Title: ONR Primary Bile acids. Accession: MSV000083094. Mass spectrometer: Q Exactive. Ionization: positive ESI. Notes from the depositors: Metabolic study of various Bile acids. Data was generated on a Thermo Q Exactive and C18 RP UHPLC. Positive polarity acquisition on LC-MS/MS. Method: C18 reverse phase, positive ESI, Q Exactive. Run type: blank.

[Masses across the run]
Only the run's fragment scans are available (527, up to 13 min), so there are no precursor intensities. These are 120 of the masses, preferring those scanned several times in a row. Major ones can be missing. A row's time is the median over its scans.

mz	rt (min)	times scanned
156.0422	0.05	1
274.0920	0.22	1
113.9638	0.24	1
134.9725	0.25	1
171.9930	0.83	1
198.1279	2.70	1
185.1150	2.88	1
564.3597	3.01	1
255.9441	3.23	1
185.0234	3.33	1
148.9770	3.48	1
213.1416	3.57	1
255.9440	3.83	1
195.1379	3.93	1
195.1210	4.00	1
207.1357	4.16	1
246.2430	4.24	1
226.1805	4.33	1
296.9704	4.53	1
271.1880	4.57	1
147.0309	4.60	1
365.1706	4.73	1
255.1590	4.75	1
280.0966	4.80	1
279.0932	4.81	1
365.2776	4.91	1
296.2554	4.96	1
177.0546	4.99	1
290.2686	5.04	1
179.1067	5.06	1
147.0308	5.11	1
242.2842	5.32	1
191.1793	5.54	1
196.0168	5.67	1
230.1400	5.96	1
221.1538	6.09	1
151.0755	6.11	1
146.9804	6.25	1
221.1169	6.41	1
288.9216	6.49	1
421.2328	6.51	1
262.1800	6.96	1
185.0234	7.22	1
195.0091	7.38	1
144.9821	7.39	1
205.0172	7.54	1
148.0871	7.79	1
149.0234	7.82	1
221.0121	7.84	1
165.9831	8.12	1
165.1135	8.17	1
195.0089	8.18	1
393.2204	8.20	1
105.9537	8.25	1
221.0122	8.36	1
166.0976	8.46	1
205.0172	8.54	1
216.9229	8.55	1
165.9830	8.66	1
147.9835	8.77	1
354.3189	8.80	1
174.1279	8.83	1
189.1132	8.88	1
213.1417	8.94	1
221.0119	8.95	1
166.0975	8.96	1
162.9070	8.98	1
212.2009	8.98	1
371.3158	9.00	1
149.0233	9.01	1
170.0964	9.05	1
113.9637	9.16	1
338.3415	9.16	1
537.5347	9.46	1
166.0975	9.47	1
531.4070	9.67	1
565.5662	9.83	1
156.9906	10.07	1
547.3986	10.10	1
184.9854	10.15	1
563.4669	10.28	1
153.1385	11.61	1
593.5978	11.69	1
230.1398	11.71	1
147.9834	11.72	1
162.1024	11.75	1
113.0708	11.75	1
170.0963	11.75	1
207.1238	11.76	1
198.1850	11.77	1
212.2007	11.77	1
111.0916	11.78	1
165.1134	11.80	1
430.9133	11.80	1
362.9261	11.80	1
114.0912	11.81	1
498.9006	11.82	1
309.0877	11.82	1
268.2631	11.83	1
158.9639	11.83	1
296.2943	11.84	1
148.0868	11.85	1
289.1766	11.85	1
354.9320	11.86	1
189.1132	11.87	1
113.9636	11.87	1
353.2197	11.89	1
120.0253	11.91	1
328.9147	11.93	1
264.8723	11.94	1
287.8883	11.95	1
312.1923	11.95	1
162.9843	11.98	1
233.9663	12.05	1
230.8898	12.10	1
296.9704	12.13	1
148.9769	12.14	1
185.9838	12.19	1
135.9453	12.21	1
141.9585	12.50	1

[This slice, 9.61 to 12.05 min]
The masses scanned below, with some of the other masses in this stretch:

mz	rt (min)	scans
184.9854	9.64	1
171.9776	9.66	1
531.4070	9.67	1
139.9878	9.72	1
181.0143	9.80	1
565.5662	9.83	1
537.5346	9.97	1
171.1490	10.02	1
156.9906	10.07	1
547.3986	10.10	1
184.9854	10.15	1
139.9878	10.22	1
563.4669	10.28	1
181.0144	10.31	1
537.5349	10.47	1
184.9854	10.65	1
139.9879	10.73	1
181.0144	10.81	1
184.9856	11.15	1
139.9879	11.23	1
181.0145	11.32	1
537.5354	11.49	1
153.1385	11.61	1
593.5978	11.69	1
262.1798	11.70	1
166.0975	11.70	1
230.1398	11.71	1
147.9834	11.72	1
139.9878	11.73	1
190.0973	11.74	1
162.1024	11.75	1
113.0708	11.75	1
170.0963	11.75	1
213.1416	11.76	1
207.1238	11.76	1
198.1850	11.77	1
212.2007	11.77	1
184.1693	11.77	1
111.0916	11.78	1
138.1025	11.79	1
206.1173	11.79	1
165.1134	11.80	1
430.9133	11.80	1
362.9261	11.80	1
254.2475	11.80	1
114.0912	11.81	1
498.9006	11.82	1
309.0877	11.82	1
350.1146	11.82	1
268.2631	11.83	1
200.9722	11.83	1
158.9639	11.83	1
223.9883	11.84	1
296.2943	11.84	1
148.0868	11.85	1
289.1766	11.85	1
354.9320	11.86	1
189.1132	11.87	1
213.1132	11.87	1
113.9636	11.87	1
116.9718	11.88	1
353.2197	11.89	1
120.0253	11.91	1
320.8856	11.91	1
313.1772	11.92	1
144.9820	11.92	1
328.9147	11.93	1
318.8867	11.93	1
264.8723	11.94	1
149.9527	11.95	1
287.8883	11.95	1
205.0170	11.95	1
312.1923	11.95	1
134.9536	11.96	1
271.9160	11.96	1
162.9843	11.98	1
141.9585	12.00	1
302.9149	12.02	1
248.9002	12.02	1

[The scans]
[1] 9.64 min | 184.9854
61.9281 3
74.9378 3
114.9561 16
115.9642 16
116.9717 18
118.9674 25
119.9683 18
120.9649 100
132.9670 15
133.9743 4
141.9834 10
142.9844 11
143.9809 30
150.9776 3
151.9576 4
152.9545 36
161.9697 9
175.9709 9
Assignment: Likely inorganic or metal-containing ion. Confidence 0.80.

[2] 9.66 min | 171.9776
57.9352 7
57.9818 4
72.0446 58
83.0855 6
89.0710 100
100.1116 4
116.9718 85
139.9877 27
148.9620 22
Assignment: No annotation.

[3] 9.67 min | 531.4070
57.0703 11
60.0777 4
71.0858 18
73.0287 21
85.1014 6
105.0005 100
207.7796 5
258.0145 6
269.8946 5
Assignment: [M+H]+ of C30H58O5S; probably CCCCCCCCCCCCOC(=O)CCSCCC(=O)OCCCCCCC(O)CCCCC or a near isomer. Confidence 0.83. Class: Carboxylic acids and derivatives.
Peak formulas, by exact mass: 57.0703: C4H9+ | 71.0858: C5H11+ | 73.0287: C3H5O2+ | 85.1014: C6H13+ | 105.0005: C3H5O2S+

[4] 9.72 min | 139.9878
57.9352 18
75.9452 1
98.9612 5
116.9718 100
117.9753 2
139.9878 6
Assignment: Likely inorganic or metal-containing ion. Confidence 0.80.

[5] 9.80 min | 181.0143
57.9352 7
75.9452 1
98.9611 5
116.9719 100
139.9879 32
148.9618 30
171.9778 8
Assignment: Likely inorganic or metal-containing ion. Confidence 0.80.

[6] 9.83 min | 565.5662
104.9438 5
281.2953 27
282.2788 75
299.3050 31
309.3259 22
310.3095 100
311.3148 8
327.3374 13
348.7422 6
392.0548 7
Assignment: [M+H]+ of C36H72N2O2; probably N-[2-(hexadecanoylamino)ethyl]octadecanamide, CCCCCCCCCCCCCCCCCC(=O)NCCNC(=O)CCCCCCCCCCCCCCC or a near isomer. Confidence 0.73.
Peak formulas, by exact mass: 281.2953: C18H37N2+ | 282.2788: C18H36NO+ | 299.3050: C18H39N2O+ | 309.3259: C20H41N2+ | 310.3095: C20H40NO+ | 327.3374: C20H43N2O+

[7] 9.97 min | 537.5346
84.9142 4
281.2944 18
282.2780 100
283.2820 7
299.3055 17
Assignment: [M+H]+ of C34H68N2O2; a weak lead is N-[2-(hexadecanoylamino)ethyl]hexadecanamide, CCCCCCCCCCCCCCCC(=O)NCCNC(=O)CCCCCCCCCCCCCCC or something close to it. Confidence 0.68.
Peak formulas, by exact mass: 281.2944: C18H37N2+ | 282.2780: C18H36NO+ | 299.3055: C18H39N2O+

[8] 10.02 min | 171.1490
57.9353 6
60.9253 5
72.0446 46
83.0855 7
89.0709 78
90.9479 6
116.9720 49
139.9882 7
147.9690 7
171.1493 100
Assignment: Tentatively 3-Cyclohexyl-1,1-dimethylurea, CN(C)C(=O)NC1CCCCC1 (C9H18N2O, [M+H]+). Confidence 0.57.
Peak formulas, by exact mass: 72.0446: C3H6NO+ (C6H13N lost) | 83.0855: C6H11+ (C3H8N2O lost) | 89.0709: C3H9N2O+ (C6H10 lost) | 171.1493: C9H19N2O+ precursor
Chance of each structure for C9H18N2O [M+H]+: 3-Cyclohexyl-1,1-dimethylurea, CN(C)C(=O)NC1CCCCC1, p=57% | something else, p=43%

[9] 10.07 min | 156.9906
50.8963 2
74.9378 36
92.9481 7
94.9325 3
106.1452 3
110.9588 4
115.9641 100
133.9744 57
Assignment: Likely inorganic or metal-containing ion. Confidence 0.80.

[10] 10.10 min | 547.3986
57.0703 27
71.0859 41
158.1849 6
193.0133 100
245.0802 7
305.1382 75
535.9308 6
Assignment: C33H55O6+; most likely C33H54O6 as [M+H]+. No structure assigned. Confidence 0.99. Class: Benzene and substituted derivatives.
Peak formulas, by exact mass: 57.0703: C4H9+ | 71.0859: C5H11+ | 193.0133: C9H5O5+ | 245.0802: C14H13O4+ | 305.1382: C17H21O5+

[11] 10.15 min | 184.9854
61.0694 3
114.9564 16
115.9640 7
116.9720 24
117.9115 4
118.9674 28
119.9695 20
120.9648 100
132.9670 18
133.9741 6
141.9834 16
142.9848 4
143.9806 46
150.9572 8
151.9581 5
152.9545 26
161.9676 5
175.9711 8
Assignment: Likely inorganic or metal-containing ion. Confidence 0.80.

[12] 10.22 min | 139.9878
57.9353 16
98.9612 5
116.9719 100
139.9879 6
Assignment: Likely inorganic or metal-containing ion. Confidence 0.80.

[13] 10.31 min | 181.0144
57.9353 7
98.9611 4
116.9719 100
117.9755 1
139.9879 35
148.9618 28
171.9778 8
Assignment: Likely inorganic or metal-containing ion. Confidence 0.80.

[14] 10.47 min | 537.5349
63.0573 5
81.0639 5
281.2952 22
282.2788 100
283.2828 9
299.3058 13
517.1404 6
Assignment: [M+H]+ of C34H68N2O2; a weak lead is N-[2-(hexadecanoylamino)ethyl]hexadecanamide, CCCCCCCCCCCCCCCC(=O)NCCNC(=O)CCCCCCCCCCCCCCC or something close to it. Confidence 0.68.
Peak formulas, by exact mass: 281.2952: C18H37N2+ | 282.2788: C18H36NO+ | 299.3058: C18H39N2O+

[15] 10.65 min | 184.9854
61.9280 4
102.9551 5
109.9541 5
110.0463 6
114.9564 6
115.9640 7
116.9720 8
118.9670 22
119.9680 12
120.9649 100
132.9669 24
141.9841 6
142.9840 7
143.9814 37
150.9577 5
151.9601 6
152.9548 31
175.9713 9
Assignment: Likely inorganic or metal-containing ion. Confidence 0.80.

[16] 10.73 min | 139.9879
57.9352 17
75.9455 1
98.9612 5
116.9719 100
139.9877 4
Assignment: Likely inorganic or metal-containing ion. Confidence 0.80.

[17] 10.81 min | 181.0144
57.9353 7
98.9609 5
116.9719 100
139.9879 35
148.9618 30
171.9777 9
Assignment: Likely inorganic or metal-containing ion. Confidence 0.80.

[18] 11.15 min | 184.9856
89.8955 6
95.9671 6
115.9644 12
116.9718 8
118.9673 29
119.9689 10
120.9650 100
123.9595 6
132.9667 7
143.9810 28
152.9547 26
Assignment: Likely inorganic or metal-containing ion. Confidence 0.80.

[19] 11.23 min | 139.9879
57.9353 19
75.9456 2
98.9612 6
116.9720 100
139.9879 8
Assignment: Likely inorganic or metal-containing ion. Confidence 0.80.

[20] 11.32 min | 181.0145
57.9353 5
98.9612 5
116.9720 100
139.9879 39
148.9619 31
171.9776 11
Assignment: Likely inorganic or metal-containing ion. Confidence 0.80.

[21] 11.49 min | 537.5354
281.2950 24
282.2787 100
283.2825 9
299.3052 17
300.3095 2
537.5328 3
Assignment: [M+H]+ of C34H68N2O2; a weak lead is N-[2-(hexadecanoylamino)ethyl]hexadecanamide, CCCCCCCCCCCCCCCC(=O)NCCNC(=O)CCCCCCCCCCCCCCC or something close to it. Confidence 0.68.
Peak formulas, by exact mass: 281.2950: C18H37N2+ | 282.2787: C18H36NO+ | 299.3052: C18H39N2O+ | 537.5328: C34H69N2O2+ precursor

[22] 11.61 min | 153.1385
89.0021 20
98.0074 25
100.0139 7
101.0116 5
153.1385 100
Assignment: Best ion formula, uncertain: C9H17N2+. This scan alone may not settle the call.

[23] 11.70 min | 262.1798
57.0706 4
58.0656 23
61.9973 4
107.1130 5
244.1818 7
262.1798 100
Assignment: Ion formula C16H24NO2+; adduct and structure open. Confidence 0.97.
Peak formulas, by exact mass: 57.0706: C4H9+ | 58.0656: C3H8N+ | 262.1798: C16H24NO2+ precursor

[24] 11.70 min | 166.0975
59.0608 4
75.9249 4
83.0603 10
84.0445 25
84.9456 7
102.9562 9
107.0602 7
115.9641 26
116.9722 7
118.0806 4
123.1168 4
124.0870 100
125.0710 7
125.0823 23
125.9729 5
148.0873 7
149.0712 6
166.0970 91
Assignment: C8H12N3O+; most likely C8H11N3O as [M+H]+. No structure assigned. Confidence 0.85.
Peak formulas, by exact mass: 83.0603: C4H7N2+ (C4H5NO lost) | 84.0445: C4H6NO+ (C4H6N2 lost) | 107.0602: C6H7N2+ (C2H5NO lost) | 124.0870: C6H10N3+ (C2H2O lost) | 125.0710: C6H9N2O+ (C2H3N lost) | 148.0873: C8H10N3+ (H2O lost) | 149.0712: C8H9N2O+ (NH3 lost) | 166.0970: C8H12N3O+ precursor
Chance of each structure for C8H11N3O [M+H]+: N-(2,5-dimethylpyrimidin-4-yl)acetamide, CC(=O)Nc1nc(C)ncc1C (in silico), p=9% | CC(=O)Nc1cnc(C)nc1C (in silico), p=4% | CC(=O)Nc1nc(C)cnc1C (in silico), p=4% | something else, p=83%

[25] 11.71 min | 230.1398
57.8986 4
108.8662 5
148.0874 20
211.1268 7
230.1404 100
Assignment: C12H16N5+; most likely C12H15N5 as [M+H]+. No structure assigned. Confidence 0.92. Class: Diazines. This scan alone may not settle the call.
Peak formulas, by exact mass: 148.0874: C8H10N3+ (C4H6N2 lost) | 230.1404: C12H16N5+ precursor
Chance of each structure for C12H15N5 [M+H]+: Cc1cc(Nc2cc(C)nc(C)n2)nc(C)n1, p=17% | Cc1cc(Nc2nc(C)cc(C)n2)nc(C)n1 (in silico), p=5% | Cc1cc(C)nc(Nc2nc(C)cc(C)n2)n1, p=4% | Cc1cc(C)nc(Cc2nc(C)nc(C)n2)n1, p=3% | something else, p=71%

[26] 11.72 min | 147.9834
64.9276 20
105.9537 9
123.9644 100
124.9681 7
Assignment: Likely inorganic or metal-containing ion. Confidence 0.80.

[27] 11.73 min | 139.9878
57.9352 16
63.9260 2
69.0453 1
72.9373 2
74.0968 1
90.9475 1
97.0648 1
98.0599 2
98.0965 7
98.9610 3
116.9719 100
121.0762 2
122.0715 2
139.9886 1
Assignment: Likely nickel adduct ion: NiC4H6N2+. Confidence 0.60.

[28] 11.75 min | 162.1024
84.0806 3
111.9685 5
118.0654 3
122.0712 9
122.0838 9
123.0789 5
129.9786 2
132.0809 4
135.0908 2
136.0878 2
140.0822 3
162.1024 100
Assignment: Best ion formula, uncertain: C9H12N3+. Confidence 0.78.
Peak formulas, by exact mass: 84.0806: C5H10N+ (C4H2N2 lost) | 118.0654: C8H8N+ (CH4N2 lost) | 122.0712: C6H8N3+ (C3H4 lost) | 122.0838: C7H10N2+• | 123.0789: C6H9N3+• | 135.0908: C8H11N2+ (HCN lost) | 136.0878: C7H10N3+ (C2H2 lost) | 162.1024: C9H12N3+ precursor

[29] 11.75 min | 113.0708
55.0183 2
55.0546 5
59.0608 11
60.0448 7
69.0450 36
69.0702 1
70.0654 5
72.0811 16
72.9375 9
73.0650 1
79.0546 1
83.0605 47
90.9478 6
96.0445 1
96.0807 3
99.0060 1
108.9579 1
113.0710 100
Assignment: C5H9N2O+; most likely C5H8N2O as [M+H]+. No structure assigned. Confidence 0.89.
Peak formulas, by exact mass: 55.0546: C4H7+ (CH2N2O lost) | 59.0608: C2H7N2+ (C3H2O lost) | 60.0448: C2H6NO+ (C3H3N lost) | 69.0450: C3H5N2+ (C2H4O lost) | 70.0654: C4H8N+ (HNCO lost) | 83.0605: C4H7N2+ (CH2O lost) | 113.0710: C5H9N2O+ precursor
Chance of each structure for C5H8N2O [M+H]+: OCCn1ccnc1, p=17% | something else, p=83%

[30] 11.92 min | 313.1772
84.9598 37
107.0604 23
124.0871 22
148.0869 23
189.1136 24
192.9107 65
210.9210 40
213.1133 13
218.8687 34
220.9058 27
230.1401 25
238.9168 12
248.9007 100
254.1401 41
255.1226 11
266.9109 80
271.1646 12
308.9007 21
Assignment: Unknown.

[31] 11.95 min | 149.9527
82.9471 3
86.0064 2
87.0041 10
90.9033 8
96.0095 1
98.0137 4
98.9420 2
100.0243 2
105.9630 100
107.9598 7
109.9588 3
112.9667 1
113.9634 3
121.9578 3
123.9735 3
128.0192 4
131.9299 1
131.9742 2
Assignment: Likely inorganic or metal-containing ion. Confidence 0.80.

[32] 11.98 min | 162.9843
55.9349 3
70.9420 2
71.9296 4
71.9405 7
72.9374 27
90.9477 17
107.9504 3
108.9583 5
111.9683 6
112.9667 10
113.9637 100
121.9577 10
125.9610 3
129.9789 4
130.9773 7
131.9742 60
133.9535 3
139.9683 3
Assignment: Likely inorganic or metal-containing ion. Confidence 0.80.

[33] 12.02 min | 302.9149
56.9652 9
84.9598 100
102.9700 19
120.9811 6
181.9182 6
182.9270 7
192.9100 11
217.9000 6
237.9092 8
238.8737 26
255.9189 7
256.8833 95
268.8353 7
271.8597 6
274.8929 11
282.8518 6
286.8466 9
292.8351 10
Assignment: Likely inorganic or metal-containing ion. Confidence 0.80.

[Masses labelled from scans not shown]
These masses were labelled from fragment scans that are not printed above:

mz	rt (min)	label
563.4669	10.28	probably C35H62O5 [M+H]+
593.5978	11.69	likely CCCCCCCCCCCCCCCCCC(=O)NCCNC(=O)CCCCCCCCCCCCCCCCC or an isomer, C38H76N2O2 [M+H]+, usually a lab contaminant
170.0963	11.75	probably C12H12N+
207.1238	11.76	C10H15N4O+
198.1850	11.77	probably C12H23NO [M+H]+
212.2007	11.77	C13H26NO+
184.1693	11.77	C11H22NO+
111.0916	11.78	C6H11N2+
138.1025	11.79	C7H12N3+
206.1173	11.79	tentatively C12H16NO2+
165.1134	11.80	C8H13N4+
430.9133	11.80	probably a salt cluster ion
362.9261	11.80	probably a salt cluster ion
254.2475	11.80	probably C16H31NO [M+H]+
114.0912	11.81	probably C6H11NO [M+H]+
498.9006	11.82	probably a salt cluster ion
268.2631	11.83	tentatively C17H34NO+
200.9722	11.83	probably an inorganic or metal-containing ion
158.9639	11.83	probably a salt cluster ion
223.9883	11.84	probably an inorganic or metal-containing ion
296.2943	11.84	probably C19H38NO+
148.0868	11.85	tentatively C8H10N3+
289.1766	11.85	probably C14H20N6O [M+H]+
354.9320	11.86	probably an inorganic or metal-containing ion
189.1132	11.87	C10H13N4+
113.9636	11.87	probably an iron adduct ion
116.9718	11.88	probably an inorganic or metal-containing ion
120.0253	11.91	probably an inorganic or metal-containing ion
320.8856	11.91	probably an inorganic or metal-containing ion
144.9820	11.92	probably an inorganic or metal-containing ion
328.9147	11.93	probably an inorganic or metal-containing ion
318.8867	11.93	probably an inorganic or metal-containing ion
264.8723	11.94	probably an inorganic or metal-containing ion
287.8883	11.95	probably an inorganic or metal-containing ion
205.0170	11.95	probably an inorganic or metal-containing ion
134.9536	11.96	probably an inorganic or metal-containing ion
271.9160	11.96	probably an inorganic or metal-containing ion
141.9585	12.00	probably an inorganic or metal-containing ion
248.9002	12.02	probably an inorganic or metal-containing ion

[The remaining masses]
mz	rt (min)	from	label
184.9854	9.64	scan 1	probably an inorganic or metal-containing ion
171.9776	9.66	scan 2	unlabelled
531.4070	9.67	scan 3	likely CCCCCCCCCCCCOC(=O)CCSCCC(=O)OCCCCCCC(O)CCCCC or an isomer, C30H58O5S [M+H]+, usually a lab contaminant
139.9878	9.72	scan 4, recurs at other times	probably an inorganic or metal-containing ion (perhaps background, or a peak's tail)
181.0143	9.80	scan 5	probably an inorganic or metal-containing ion
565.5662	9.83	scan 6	likely N-[2-(hexadecanoylamino)ethyl]octadecanamide or an isomer, C36H72N2O2 [M+H]+, usually a lab contaminant
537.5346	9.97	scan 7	tentatively N-[2-(hexadecanoylamino)ethyl]hexadecanamide or an isomer, C34H68N2O2 [M+H]+, usually a lab contaminant
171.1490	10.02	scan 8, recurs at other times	tentatively 3-Cyclohexyl-1,1-dimethylurea, C9H18N2O [M+H]+ (perhaps background, or a peak's tail)
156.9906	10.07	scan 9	probably an inorganic or metal-containing ion
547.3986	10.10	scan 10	probably C33H54O6 [M+H]+
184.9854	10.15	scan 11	probably an inorganic or metal-containing ion
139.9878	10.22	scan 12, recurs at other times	probably an inorganic or metal-containing ion (perhaps background, or a peak's tail)
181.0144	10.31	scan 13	probably an inorganic or metal-containing ion
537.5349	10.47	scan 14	tentatively N-[2-(hexadecanoylamino)ethyl]hexadecanamide or an isomer, C34H68N2O2 [M+H]+, usually a lab contaminant
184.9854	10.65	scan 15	probably an inorganic or metal-containing ion
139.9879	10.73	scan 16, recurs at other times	probably an inorganic or metal-containing ion (perhaps background, or a peak's tail)
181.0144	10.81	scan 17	probably an inorganic or metal-containing ion
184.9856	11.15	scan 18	probably an inorganic or metal-containing ion
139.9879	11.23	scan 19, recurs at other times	probably an inorganic or metal-containing ion (perhaps background, or a peak's tail)
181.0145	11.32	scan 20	probably an inorganic or metal-containing ion
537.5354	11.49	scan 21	tentatively N-[2-(hexadecanoylamino)ethyl]hexadecanamide or an isomer, C34H68N2O2 [M+H]+, usually a lab contaminant
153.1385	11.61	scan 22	tentatively C9H17N2+
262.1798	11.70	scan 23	C16H24NO2+
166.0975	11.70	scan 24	probably C8H11N3O [M+H]+
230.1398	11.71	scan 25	probably C12H15N5 [M+H]+
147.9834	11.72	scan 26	probably an inorganic or metal-containing ion
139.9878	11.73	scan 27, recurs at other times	probably a nickel adduct ion (perhaps background, or a peak's tail)
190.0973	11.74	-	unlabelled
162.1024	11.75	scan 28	tentatively C9H12N3+
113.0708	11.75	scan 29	probably C5H8N2O [M+H]+
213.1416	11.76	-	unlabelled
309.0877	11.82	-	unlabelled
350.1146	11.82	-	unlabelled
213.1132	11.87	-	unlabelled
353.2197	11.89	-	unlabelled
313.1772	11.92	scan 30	unlabelled
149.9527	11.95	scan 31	probably an inorganic or metal-containing ion
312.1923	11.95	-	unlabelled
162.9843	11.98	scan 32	probably an inorganic or metal-containing ion
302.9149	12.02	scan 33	probably an inorganic or metal-containing ion